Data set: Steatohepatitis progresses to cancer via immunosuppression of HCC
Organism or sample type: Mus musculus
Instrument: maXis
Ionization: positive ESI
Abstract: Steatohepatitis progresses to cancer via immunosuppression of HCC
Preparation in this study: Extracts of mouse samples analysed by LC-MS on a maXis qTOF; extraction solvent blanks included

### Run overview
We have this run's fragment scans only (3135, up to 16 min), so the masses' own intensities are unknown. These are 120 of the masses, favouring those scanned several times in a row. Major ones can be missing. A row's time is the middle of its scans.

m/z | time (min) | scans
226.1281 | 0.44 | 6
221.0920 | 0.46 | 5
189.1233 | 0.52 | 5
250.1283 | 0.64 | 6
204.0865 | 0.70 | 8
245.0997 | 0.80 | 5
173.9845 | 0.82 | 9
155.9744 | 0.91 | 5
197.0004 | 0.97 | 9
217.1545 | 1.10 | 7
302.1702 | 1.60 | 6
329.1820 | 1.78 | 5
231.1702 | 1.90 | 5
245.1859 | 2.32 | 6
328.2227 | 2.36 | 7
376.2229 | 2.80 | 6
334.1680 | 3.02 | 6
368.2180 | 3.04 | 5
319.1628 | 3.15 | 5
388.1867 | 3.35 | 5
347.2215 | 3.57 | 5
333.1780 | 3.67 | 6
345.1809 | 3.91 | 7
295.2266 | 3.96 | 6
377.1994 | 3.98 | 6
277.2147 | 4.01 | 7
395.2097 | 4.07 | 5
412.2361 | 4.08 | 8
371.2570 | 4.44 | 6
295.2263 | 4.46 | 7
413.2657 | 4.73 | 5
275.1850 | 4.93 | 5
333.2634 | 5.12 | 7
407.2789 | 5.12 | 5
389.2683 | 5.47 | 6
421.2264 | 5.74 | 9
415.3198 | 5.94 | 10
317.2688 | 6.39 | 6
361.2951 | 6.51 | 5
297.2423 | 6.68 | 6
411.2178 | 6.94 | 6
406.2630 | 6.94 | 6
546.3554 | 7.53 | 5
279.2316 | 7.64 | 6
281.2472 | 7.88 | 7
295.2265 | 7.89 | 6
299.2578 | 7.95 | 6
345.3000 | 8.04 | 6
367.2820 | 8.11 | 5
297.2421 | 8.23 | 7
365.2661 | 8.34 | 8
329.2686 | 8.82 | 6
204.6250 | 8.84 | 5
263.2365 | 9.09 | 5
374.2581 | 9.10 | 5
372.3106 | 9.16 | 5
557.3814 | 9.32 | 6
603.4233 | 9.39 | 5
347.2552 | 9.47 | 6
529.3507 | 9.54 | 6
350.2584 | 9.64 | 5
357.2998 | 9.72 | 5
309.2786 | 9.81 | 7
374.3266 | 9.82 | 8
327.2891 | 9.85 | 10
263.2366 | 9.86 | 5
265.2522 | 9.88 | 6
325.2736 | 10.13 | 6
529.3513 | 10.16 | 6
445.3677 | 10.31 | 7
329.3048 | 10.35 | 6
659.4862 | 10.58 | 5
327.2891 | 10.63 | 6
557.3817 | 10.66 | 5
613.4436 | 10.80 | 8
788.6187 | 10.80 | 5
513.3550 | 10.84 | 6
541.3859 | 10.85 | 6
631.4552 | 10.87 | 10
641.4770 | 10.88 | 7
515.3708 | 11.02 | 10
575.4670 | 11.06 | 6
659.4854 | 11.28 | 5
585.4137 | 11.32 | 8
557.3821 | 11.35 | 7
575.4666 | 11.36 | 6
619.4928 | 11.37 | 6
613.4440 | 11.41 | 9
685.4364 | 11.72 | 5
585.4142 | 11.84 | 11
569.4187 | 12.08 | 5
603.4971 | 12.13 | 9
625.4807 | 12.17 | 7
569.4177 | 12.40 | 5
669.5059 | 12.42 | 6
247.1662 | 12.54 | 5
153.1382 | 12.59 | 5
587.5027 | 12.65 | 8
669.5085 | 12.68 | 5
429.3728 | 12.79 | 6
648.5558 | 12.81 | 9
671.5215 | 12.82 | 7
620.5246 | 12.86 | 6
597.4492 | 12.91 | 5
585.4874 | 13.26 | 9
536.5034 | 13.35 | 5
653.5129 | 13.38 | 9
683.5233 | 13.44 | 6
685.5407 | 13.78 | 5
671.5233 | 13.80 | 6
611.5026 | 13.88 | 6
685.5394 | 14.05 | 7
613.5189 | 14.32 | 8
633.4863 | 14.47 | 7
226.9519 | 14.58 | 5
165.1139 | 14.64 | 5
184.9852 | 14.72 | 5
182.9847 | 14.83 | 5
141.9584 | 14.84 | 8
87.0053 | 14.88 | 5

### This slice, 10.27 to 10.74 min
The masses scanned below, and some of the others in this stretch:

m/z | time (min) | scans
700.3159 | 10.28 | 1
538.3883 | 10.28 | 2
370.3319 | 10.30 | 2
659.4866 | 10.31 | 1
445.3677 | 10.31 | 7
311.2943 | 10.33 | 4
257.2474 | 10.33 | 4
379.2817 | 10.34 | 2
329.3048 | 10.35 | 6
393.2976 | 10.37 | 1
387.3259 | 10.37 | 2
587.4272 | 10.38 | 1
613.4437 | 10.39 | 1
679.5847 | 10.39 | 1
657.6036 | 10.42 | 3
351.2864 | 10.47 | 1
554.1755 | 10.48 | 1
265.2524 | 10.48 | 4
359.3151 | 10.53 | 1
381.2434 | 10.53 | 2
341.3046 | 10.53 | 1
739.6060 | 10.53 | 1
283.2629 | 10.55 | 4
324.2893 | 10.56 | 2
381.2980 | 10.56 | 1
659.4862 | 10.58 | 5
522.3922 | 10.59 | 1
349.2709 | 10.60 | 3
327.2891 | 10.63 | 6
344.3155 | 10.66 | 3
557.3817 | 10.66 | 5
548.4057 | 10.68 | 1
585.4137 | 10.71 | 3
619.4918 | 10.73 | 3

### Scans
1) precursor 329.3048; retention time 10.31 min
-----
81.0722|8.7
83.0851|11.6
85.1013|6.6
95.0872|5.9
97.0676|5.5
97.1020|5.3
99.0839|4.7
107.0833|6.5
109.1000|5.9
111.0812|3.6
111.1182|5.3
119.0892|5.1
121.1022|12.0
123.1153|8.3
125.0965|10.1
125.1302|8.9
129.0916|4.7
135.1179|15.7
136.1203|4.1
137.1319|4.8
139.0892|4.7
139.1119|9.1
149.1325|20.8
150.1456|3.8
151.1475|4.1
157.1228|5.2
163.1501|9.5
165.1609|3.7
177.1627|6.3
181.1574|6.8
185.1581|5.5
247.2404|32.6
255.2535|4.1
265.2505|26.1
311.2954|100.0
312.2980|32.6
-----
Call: Composition C20H41O3+; not identified further. A better scan would help confirm this. (p = 0.95).
Structure candidates for C20H40O3 [M+H]+, most likely first: Glycol stearate, CCCCCCCCCCCCCCCCCC(=O)OCCO (0.22) | ethyl 12-hydroxyoctadecanoate, CCCCCCC(O)CCCCCCCCCCC(=O)OCC (0.05) | 3-hydroxyeicosanoate, CCCCCCCCCCCCCCCCCC(O)CC(=O)O (0.05) | 12-hydroxyicosanoic acid, CCCCCCCCC(O)CCCCCCCCCCC(=O)O (0.04) | none of these (0.64)

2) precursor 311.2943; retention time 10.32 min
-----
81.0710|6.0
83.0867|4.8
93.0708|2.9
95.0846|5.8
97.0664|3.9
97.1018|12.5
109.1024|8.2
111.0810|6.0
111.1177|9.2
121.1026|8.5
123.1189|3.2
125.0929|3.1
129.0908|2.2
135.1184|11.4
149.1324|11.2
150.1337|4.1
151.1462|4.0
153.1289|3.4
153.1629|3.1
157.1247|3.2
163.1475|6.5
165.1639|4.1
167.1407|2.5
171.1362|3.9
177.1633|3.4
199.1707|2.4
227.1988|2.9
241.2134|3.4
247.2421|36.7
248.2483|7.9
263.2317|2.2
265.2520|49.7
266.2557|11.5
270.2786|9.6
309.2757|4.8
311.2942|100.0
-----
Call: Composition C20H39O2+; not identified further. (p = 0.94) Class: Fatty Acyls. A better scan would help confirm this.

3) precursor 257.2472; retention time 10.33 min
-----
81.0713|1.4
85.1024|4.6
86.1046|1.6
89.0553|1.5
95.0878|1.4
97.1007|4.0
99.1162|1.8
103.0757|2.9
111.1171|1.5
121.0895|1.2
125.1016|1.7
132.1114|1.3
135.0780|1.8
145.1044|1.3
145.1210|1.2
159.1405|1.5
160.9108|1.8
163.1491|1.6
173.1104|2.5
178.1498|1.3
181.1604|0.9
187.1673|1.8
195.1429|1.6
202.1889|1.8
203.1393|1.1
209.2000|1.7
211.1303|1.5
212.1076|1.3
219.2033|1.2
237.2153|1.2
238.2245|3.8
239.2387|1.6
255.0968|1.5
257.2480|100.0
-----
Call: Composition C16H33O2+; not identified further.

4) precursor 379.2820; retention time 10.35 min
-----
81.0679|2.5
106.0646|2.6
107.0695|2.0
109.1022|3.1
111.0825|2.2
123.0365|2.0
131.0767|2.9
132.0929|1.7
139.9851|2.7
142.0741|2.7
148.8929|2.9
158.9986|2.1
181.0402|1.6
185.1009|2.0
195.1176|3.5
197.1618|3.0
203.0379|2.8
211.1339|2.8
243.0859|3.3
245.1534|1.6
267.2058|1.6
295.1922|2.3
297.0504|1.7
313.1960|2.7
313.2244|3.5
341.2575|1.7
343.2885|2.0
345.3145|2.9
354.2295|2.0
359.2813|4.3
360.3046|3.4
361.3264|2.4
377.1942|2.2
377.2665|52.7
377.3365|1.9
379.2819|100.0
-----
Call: Assigned ions: 211.1339 C12H19O3+, 109.1022 C8H13+. Ion formula probably C21H40NaO4+.

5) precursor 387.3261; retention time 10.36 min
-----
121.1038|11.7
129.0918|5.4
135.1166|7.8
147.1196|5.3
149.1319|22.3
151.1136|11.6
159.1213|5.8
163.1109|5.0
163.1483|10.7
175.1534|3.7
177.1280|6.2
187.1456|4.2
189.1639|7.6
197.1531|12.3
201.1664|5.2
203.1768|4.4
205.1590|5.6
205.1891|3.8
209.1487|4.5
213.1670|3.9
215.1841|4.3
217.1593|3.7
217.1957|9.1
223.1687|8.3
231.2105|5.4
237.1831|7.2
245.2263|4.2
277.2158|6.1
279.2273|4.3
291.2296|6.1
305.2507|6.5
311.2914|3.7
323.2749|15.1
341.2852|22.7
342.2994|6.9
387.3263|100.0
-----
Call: Ion formula probably C26H43O2+. (p = 0.88). Class: Steroids and steroid derivatives.
Structure candidates, most likely first: CCOC(=O)CCC(C)C1CCC2C3CCC4CC(O)CCC4(C)C3CCC12C as [M+H-H2O]+ (0.15) | CCOC(=O)CCC(C)C1CCC2C3CC=C4CCCCC4(C)C3CCC12C as [M+H]+ (0.13) | none of these (0.72)

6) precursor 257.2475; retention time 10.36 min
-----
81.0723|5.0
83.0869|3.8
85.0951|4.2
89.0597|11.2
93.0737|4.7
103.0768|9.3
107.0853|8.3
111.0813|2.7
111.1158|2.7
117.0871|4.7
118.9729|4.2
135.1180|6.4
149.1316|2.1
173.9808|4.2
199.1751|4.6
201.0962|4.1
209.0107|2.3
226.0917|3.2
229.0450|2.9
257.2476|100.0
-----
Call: C16H33O2+; most likely C16H32O2 as [M+H]+. No structure assigned.

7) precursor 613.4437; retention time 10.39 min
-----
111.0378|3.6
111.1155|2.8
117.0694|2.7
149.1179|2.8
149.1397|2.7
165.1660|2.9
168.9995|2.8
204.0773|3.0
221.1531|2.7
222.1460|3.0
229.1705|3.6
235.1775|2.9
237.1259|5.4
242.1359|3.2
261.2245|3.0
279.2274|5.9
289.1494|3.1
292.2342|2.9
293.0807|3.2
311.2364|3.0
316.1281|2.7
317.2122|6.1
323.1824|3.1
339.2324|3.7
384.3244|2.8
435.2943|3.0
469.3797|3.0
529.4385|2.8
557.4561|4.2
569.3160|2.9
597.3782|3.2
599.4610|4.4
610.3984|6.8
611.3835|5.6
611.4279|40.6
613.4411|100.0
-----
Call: Ion formula probably C36H62NaO6+.

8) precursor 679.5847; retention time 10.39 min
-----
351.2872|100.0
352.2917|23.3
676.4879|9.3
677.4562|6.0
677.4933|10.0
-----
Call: Composition C40H80NaO6+; not identified further. (p = 0.93) Class: Fatty Acyls.

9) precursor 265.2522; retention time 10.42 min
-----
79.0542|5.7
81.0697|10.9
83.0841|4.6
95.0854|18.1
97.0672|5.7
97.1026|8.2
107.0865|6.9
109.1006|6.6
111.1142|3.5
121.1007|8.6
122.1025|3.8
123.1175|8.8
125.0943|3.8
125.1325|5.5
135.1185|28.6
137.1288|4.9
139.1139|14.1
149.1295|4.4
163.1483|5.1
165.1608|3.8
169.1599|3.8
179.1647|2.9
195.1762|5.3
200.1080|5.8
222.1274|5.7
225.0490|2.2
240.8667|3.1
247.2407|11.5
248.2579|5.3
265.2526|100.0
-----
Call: Assigned product ions: 123.1175 C9H15+, 95.0854 C7H11+, 81.0697 C6H9+. Composition C18H33O+; not identified further.

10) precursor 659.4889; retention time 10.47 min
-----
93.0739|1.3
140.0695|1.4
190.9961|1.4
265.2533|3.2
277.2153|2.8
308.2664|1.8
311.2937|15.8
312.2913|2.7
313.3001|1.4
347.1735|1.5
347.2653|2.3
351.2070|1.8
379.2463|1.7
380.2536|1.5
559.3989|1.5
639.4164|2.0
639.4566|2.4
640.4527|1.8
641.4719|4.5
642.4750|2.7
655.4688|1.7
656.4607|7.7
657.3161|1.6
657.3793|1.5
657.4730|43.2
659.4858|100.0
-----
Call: Ion formula probably C40H67O7+.

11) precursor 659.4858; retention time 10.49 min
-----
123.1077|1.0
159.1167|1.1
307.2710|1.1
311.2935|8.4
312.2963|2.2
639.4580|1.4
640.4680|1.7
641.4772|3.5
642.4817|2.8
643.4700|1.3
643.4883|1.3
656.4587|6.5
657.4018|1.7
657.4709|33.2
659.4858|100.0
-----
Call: Ion formula probably C40H67O7+. A better scan would help confirm this.

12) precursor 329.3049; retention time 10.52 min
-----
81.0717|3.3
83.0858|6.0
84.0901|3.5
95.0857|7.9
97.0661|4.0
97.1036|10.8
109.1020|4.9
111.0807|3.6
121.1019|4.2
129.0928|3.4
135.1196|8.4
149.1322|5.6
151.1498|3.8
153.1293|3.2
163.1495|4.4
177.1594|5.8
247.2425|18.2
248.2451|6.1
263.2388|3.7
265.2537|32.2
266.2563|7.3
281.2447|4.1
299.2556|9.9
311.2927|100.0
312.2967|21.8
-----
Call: Composition C20H41O3+; not identified further. A better scan would help confirm this.

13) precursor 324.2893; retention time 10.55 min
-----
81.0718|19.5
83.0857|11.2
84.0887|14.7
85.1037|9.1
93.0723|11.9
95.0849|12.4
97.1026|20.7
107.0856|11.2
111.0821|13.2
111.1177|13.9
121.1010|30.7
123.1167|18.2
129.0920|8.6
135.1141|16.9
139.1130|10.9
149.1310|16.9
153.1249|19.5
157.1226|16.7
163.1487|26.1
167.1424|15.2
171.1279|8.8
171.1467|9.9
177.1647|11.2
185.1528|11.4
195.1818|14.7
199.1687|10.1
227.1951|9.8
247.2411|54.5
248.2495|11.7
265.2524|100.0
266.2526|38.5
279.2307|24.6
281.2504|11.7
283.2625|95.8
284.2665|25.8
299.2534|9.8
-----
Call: Ion formula probably C20H38NO2+. (p = 0.64)

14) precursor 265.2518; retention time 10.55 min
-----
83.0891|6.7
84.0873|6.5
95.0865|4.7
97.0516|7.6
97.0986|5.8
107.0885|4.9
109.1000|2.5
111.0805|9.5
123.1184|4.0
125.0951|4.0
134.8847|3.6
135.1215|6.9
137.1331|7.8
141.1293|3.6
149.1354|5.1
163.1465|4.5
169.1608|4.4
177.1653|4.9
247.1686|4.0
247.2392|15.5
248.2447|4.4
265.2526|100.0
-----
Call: Composition C18H33O+; not identified further.

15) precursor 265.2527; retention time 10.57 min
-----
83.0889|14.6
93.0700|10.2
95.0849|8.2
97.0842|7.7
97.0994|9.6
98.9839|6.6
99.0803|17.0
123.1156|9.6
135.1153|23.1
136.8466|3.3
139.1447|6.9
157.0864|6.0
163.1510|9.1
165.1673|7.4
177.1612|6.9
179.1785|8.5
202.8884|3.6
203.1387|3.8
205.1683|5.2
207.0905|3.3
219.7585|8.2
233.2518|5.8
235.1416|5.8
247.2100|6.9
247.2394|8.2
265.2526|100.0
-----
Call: Composition C18H33O+; not identified further.

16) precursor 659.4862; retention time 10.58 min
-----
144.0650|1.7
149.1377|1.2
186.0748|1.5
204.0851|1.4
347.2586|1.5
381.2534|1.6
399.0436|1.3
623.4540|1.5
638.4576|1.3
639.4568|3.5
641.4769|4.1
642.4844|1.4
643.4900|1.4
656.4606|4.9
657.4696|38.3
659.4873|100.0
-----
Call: Ion formula probably C40H67O7+. A better scan would help confirm this.

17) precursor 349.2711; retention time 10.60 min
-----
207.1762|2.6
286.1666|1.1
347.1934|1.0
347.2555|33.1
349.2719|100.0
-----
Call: Composition C20H38NaO3+; not identified further. Another ion of the same compound would help confirm this.

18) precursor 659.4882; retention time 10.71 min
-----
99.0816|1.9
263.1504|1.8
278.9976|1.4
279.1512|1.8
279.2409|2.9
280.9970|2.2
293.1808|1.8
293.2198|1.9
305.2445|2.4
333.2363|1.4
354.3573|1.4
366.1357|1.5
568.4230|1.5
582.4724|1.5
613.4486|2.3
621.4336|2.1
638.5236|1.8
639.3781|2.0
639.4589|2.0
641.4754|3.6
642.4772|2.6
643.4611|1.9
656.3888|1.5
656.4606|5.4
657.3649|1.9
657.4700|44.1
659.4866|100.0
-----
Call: Assigned product ions: 641.4754 C40H65O6+, 613.4486 C38H61O6+, 263.1504 C12H23O6+. Ion formula probably C40H67O7+.

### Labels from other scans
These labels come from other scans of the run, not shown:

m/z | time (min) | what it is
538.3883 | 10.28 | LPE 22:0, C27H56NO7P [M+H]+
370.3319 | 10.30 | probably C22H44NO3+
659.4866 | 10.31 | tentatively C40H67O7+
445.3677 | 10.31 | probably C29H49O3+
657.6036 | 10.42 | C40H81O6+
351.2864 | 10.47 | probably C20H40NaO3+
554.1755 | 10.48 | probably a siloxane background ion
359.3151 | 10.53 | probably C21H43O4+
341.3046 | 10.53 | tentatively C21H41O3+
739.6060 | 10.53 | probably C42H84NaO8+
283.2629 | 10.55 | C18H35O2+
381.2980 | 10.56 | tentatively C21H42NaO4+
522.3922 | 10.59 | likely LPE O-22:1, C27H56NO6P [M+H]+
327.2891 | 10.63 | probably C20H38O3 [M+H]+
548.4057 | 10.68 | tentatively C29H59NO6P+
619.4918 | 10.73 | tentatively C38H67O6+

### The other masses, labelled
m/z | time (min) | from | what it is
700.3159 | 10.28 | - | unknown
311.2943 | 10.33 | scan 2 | probably C20H39O2+
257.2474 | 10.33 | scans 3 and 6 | probably C16H32O2 [M+H]+
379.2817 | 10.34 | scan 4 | tentatively C21H40NaO4+
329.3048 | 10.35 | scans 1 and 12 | probably C20H41O3+
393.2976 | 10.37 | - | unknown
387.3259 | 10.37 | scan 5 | tentatively C26H43O2+
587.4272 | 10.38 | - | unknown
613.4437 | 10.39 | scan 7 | tentatively C36H62NaO6+
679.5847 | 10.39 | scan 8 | C40H80NaO6+
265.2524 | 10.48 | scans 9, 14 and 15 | probably C18H33O+
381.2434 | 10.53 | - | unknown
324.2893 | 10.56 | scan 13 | tentatively C20H38NO2+
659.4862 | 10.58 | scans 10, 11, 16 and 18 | tentatively C40H67O7+
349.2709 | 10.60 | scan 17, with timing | probably [M+Na]+ of the molecule that gives 327.2891 (C20H38O3)
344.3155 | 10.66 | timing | probably [M+NH4]+ of the molecule that gives 327.2891 (C20H38O3)
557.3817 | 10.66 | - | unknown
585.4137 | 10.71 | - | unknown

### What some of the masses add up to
- At 10.63 min, 3 masses probably come from one molecule, C20H38O3: 327.2891 [M+H]+, 349.2709 [M+Na]+ and 344.3155 [M+NH4]+.